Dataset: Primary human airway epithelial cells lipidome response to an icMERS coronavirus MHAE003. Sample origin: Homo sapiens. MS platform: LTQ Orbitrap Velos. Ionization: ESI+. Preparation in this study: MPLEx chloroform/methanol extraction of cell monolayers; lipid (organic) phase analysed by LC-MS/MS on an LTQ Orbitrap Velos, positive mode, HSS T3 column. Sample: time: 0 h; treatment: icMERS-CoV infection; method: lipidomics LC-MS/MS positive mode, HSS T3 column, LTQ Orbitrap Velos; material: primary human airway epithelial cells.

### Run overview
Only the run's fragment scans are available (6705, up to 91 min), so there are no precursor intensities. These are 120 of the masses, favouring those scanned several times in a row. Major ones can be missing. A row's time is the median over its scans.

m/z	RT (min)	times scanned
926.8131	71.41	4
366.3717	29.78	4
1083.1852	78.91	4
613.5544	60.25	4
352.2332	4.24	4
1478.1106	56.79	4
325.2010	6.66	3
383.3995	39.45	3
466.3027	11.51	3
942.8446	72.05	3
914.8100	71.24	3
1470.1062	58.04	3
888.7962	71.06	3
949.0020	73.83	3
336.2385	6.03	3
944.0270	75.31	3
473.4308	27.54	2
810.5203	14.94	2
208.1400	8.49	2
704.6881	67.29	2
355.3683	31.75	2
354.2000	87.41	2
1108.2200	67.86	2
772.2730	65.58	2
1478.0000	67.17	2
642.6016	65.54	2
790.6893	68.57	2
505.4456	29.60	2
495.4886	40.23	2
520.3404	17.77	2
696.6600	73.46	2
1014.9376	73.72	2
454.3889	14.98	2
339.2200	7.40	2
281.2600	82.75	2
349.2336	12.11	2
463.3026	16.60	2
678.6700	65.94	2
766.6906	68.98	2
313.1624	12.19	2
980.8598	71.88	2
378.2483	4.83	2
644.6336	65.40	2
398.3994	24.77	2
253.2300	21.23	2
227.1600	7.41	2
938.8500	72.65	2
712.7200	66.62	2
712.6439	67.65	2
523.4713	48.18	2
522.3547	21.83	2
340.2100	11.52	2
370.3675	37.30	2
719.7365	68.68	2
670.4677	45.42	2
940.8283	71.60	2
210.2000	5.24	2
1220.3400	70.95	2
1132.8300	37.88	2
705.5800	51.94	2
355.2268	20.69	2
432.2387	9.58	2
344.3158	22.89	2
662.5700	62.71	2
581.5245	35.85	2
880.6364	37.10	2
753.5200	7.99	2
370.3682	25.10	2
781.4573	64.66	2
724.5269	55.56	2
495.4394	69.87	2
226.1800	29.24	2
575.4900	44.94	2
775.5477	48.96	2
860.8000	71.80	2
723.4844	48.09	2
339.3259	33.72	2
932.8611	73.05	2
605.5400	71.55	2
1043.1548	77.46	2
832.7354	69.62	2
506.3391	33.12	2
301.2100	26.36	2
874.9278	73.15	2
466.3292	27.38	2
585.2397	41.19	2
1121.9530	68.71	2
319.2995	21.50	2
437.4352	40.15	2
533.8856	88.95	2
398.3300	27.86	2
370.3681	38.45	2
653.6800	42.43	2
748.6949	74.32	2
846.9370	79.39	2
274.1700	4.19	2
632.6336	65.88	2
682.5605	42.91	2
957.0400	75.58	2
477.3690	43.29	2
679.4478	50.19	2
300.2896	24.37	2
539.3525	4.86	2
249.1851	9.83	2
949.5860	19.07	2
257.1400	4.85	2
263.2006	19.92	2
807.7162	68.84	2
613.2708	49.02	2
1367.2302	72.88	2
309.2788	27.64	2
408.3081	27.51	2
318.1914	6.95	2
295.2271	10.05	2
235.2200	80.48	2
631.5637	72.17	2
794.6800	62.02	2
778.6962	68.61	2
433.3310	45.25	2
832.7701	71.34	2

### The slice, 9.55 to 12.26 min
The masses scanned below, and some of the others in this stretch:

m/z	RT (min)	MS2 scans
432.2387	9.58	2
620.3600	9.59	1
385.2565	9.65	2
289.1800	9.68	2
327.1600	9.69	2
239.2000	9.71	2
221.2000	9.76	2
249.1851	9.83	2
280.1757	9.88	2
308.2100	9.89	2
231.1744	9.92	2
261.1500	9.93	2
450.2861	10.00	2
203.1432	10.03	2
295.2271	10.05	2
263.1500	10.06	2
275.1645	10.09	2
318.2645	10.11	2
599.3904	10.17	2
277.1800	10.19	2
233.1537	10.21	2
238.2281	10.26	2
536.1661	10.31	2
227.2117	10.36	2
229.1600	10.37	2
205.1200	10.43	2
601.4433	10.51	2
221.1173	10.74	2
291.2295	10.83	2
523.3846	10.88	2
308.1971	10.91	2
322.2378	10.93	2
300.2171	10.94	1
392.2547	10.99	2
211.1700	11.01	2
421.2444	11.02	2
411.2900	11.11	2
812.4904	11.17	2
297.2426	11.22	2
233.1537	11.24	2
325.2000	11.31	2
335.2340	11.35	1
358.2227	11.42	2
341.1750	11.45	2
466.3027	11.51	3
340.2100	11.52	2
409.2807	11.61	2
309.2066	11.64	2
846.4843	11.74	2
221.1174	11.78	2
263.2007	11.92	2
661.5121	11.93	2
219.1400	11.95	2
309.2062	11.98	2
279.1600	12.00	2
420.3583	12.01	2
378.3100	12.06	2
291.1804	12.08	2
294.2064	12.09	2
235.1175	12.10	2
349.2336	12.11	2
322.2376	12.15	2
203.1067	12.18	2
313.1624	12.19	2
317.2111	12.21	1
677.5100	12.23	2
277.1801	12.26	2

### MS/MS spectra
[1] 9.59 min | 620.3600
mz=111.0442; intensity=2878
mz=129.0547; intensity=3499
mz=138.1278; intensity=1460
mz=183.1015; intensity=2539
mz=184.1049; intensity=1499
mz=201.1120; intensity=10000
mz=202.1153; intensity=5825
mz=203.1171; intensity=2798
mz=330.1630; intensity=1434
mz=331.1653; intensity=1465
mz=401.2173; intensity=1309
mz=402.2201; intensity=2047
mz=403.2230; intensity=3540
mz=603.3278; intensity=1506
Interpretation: By mass alone: 138.1278 C9H16N+.

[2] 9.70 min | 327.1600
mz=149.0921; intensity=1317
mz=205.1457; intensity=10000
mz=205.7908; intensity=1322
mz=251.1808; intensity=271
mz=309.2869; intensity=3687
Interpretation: The ion is C20H23O4+. This scan alone may not settle the call. Much of the strong signal is not assigned to this ion.

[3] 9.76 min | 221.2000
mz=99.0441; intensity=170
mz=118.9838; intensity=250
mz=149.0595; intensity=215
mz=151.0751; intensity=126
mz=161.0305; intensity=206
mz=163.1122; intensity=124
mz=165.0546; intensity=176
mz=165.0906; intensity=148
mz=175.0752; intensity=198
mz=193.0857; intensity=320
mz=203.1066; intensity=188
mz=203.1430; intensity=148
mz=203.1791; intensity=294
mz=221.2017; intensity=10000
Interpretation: No annotation.

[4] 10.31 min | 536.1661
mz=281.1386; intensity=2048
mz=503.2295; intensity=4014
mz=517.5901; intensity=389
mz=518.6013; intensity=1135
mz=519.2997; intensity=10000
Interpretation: Reads as siloxane background ion. This scan alone may not settle the call. (p = 0.93)

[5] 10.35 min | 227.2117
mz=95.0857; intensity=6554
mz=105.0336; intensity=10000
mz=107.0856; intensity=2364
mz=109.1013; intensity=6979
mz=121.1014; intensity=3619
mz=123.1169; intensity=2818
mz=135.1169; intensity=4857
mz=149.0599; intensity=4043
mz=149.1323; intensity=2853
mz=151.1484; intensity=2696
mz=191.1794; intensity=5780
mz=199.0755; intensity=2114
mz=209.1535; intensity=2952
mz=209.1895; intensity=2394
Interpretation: By mass alone: 151.1484 C11H19+, 123.1169 C9H15+, 109.1013 C8H13+, 95.0857 C7H11+. Ranked ion formulas (unconfirmed): C13H27N2O+ 0.14.

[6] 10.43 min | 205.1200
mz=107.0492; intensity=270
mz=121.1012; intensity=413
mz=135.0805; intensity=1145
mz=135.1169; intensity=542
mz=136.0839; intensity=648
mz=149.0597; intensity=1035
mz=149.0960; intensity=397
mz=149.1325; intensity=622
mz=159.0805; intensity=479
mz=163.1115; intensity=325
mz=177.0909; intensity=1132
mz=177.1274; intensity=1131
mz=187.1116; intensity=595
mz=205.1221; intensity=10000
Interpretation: Ion C13H17O2+, likely [M+H]+ of C13H16O2; structure open. (p = 0.75)

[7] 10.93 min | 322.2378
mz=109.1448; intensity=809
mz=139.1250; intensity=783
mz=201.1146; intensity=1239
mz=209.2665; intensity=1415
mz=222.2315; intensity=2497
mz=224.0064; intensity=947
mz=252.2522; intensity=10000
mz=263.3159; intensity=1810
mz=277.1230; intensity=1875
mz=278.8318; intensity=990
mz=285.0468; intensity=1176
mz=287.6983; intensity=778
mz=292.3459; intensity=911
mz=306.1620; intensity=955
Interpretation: Tentative composition C19H32NO3+. This scan alone may not settle the call.

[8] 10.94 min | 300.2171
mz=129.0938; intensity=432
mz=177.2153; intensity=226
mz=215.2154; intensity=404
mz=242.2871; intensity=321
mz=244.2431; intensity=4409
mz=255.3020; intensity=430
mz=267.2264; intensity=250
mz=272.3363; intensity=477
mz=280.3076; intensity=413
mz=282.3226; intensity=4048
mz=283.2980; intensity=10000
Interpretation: Tentative composition C16H30NO4+. This ion alone may not settle the call. Much of the strong signal is not assigned to this ion.

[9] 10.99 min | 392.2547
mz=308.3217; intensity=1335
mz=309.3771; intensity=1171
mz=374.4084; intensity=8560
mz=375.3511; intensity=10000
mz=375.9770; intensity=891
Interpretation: Tentative composition C21H34N3O4+. This scan alone may not settle the call. Much of the strong signal is not assigned to this ion.

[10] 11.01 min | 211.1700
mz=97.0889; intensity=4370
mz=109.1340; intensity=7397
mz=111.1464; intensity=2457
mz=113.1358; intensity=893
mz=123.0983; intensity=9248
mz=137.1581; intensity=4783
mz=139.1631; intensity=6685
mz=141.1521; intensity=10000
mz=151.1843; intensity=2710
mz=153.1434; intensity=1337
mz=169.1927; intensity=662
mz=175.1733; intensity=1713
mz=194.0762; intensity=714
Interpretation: The ion is C13H23O2+. This scan alone may not settle the call. Much of the strong signal is not assigned to this ion.

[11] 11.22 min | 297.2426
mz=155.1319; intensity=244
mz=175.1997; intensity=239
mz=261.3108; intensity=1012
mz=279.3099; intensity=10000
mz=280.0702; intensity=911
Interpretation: Tentative composition C18H33O3+. Much of the strong signal is not assigned to this ion.

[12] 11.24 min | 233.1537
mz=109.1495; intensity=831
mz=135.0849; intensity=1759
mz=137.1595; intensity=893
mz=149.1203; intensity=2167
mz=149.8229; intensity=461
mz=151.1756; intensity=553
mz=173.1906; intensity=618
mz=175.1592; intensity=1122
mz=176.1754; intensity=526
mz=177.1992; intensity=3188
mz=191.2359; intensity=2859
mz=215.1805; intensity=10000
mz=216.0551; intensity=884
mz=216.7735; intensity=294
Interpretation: The ion is C15H21O2+. This scan alone may not settle the call. Much of the strong signal is not assigned to this ion.

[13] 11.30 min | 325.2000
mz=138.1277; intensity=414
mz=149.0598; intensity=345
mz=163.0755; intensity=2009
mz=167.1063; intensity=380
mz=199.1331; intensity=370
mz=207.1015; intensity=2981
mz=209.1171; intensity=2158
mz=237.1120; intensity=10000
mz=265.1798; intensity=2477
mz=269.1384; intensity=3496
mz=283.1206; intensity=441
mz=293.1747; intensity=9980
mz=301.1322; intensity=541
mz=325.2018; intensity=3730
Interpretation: Precursor loses CH4O to 293.1747, C4H8 to 269.1384, C2H4O2 to 265.1798. Ion C18H29O5+, likely [M+H]+ of C18H28O5; structure open. (p = 0.84)

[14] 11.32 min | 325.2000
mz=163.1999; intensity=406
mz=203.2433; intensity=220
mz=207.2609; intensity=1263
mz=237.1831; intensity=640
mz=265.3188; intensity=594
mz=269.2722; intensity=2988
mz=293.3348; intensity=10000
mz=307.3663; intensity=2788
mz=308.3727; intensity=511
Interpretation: The ion is C18H29O5+. This scan alone may not settle the call. Much of the strong signal is not assigned to this ion.

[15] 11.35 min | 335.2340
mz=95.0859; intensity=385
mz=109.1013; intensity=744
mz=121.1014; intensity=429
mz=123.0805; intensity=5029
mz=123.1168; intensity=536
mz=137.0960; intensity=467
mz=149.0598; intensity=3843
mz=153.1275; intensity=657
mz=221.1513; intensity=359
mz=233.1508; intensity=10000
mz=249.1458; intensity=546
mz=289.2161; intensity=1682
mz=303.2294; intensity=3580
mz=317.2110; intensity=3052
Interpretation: By mass alone: 123.1168 C9H15+, 109.1013 C8H13+.

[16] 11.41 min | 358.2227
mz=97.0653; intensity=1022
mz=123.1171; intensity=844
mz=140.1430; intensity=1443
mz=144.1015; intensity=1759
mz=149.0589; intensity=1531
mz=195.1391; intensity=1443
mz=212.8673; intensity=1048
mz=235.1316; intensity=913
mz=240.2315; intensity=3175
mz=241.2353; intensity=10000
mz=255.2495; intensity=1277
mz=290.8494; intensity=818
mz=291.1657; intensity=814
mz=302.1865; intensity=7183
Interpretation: By mass alone: 140.1430 C9H18N+, 123.1171 C9H15+.

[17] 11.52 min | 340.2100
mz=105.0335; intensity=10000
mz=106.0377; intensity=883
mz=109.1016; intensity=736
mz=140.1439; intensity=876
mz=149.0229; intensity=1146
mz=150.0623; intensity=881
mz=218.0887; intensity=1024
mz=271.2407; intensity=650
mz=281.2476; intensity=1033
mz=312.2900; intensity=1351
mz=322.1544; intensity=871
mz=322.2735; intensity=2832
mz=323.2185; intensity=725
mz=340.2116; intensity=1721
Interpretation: By mass alone: 140.1439 C9H18N+, 109.1016 C8H13+.

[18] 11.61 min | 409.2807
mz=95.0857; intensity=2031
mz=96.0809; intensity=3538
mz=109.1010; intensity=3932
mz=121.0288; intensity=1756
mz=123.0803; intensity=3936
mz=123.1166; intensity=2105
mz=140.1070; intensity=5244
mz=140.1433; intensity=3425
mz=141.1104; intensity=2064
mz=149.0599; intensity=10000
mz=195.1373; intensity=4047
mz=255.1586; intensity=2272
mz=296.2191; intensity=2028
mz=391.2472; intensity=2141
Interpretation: By mass alone: 140.1433 C9H18N+, 123.1166 C9H15+, 109.1010 C8H13+, 96.0809 C6H10N+, 95.0857 C7H11+. Ranked ion formulas (unconfirmed): C21H37N4O4+ 0.16.

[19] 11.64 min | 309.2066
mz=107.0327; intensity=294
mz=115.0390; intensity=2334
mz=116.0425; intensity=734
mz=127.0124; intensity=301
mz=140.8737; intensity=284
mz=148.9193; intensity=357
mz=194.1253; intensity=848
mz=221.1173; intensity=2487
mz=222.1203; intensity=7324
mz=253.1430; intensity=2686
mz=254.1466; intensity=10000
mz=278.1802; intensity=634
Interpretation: Precursor loses C4H8 to 253.1430. Tentative composition C18H29O4+. This scan alone may not settle the call. Much of the strong signal is not assigned to this ion.

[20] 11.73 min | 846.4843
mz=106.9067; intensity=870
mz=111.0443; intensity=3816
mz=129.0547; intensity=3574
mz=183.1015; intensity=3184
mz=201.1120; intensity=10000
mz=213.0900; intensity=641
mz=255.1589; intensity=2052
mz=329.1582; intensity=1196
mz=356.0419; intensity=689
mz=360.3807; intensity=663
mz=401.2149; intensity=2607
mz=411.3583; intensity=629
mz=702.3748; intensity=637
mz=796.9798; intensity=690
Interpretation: Tentative composition C42H72NO16+. (p = 0.75)

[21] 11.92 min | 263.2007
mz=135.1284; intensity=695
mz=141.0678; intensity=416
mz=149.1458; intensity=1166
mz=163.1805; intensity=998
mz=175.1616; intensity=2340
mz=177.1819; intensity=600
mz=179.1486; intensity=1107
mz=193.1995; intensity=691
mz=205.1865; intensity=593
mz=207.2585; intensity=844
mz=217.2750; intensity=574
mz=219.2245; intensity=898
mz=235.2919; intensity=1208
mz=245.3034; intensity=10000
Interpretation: Tentative composition C17H27O2+. This scan alone may not settle the call. Much of the strong signal is not assigned to this ion.

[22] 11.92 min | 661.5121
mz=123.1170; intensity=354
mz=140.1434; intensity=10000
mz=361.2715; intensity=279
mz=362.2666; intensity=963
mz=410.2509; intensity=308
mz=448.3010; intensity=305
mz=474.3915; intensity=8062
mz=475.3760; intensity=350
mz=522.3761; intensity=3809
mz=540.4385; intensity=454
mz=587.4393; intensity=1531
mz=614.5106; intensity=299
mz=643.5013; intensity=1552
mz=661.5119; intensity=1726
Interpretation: Reads as inorganic or metal-containing ion. This scan alone may not settle the call. (p = 0.78)

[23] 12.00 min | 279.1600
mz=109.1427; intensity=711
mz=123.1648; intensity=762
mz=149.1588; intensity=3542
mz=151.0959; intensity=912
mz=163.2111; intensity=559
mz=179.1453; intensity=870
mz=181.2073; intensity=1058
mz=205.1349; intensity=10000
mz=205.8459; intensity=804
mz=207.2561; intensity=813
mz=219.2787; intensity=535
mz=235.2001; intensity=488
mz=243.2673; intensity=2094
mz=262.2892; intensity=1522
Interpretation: The ion is C16H23O4+. This scan alone may not settle the call. Much of the strong signal is not assigned to this ion.

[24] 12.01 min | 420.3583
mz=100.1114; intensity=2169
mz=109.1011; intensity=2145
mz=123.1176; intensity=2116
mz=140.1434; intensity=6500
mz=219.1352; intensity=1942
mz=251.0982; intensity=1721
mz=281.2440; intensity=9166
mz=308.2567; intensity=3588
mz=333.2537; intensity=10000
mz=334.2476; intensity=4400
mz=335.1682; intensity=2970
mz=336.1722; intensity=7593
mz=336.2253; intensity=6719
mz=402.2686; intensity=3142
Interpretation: By mass alone: 140.1434 C9H18N+, 123.1176 C9H15+, 109.1011 C8H13+, 100.1114 C6H14N+.

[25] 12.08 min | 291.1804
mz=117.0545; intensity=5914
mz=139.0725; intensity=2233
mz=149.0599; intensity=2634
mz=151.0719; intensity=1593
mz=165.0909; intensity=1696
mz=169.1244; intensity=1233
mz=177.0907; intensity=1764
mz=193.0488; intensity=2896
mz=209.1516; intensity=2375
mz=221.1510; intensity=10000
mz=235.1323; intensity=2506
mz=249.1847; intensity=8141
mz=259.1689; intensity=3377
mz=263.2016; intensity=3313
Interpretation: By mass alone: 117.0545 C5H9O3+. Ranked ion formulas (unconfirmed): C15H23N4O2+ 0.12.

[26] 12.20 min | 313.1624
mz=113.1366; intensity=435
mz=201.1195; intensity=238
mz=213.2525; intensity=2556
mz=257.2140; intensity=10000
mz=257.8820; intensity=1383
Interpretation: Tentative composition C14H26NaO6+. This scan alone may not settle the call. Much of the strong signal is not assigned to this ion.

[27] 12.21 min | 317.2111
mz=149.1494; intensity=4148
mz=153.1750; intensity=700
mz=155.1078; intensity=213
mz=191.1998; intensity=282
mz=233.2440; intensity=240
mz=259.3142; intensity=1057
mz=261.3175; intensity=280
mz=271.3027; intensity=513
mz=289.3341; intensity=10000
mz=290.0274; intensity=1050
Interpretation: The ion is C20H29O3+. This scan alone may not settle the call. Much of the strong signal is not assigned to this ion.

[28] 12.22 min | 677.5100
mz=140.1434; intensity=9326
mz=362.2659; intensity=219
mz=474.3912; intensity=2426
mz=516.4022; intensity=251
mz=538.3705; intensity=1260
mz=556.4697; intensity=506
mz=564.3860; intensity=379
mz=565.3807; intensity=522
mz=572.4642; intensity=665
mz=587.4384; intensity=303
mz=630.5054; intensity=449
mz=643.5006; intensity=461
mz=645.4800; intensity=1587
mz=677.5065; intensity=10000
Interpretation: Tentative composition C37H74O8P+. This scan alone may not settle the call.

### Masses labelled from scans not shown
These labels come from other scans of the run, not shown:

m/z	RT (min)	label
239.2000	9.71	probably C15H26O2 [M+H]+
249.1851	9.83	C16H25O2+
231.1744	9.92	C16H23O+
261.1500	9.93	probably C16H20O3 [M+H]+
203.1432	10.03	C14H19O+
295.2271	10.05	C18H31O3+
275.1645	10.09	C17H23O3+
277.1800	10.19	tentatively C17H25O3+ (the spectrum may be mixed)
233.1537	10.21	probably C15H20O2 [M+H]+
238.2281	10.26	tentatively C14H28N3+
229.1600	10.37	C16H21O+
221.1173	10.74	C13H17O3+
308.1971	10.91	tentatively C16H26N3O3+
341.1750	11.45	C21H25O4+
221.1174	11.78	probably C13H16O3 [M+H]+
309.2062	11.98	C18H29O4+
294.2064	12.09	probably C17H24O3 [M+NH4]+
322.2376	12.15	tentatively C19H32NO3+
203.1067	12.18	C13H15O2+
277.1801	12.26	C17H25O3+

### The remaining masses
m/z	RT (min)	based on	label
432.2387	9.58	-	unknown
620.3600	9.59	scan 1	unknown
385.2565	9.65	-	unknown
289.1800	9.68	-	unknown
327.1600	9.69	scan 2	probably C20H23O4+ (the spectrum may be mixed)
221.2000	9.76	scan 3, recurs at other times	unknown (perhaps background, or a peak's tail)
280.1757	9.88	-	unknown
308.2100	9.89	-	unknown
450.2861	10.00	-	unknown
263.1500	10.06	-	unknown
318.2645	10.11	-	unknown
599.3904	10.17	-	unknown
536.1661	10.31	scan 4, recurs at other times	probably a siloxane background ion (perhaps background, or a peak's tail)
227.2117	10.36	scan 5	unknown
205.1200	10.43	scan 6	probably C13H16O2 [M+H]+
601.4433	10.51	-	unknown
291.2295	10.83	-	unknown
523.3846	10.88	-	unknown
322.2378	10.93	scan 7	tentatively C19H32NO3+
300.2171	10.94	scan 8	tentatively C16H30NO4+ (the spectrum may be mixed)
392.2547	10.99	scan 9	tentatively C21H34N3O4+ (the spectrum may be mixed)
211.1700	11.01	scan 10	probably C13H23O2+ (the spectrum may be mixed)
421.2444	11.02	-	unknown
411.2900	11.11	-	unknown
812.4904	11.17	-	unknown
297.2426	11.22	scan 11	tentatively C18H33O3+ (the spectrum may be mixed)
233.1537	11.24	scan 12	probably C15H21O2+ (the spectrum may be mixed)
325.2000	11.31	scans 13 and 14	probably C18H28O5 [M+H]+
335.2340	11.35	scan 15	unknown
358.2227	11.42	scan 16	unknown
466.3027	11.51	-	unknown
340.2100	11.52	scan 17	unknown
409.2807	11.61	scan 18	unknown
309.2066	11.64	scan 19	tentatively C18H29O4+ (the spectrum may be mixed)
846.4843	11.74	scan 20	tentatively C42H72NO16+
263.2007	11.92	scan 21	tentatively C17H27O2+ (the spectrum may be mixed)
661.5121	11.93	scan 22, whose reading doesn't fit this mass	unknown
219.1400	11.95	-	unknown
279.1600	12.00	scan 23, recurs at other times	probably C16H23O4+ (the spectrum may be mixed) (perhaps background, or a peak's tail)
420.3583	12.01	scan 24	unknown
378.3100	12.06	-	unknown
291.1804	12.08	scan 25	unknown
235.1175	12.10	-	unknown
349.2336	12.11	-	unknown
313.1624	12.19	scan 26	tentatively C14H26NaO6+ (the spectrum may be mixed)
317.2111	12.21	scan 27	probably C20H29O3+ (the spectrum may be mixed)
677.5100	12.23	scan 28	tentatively C37H74O8P+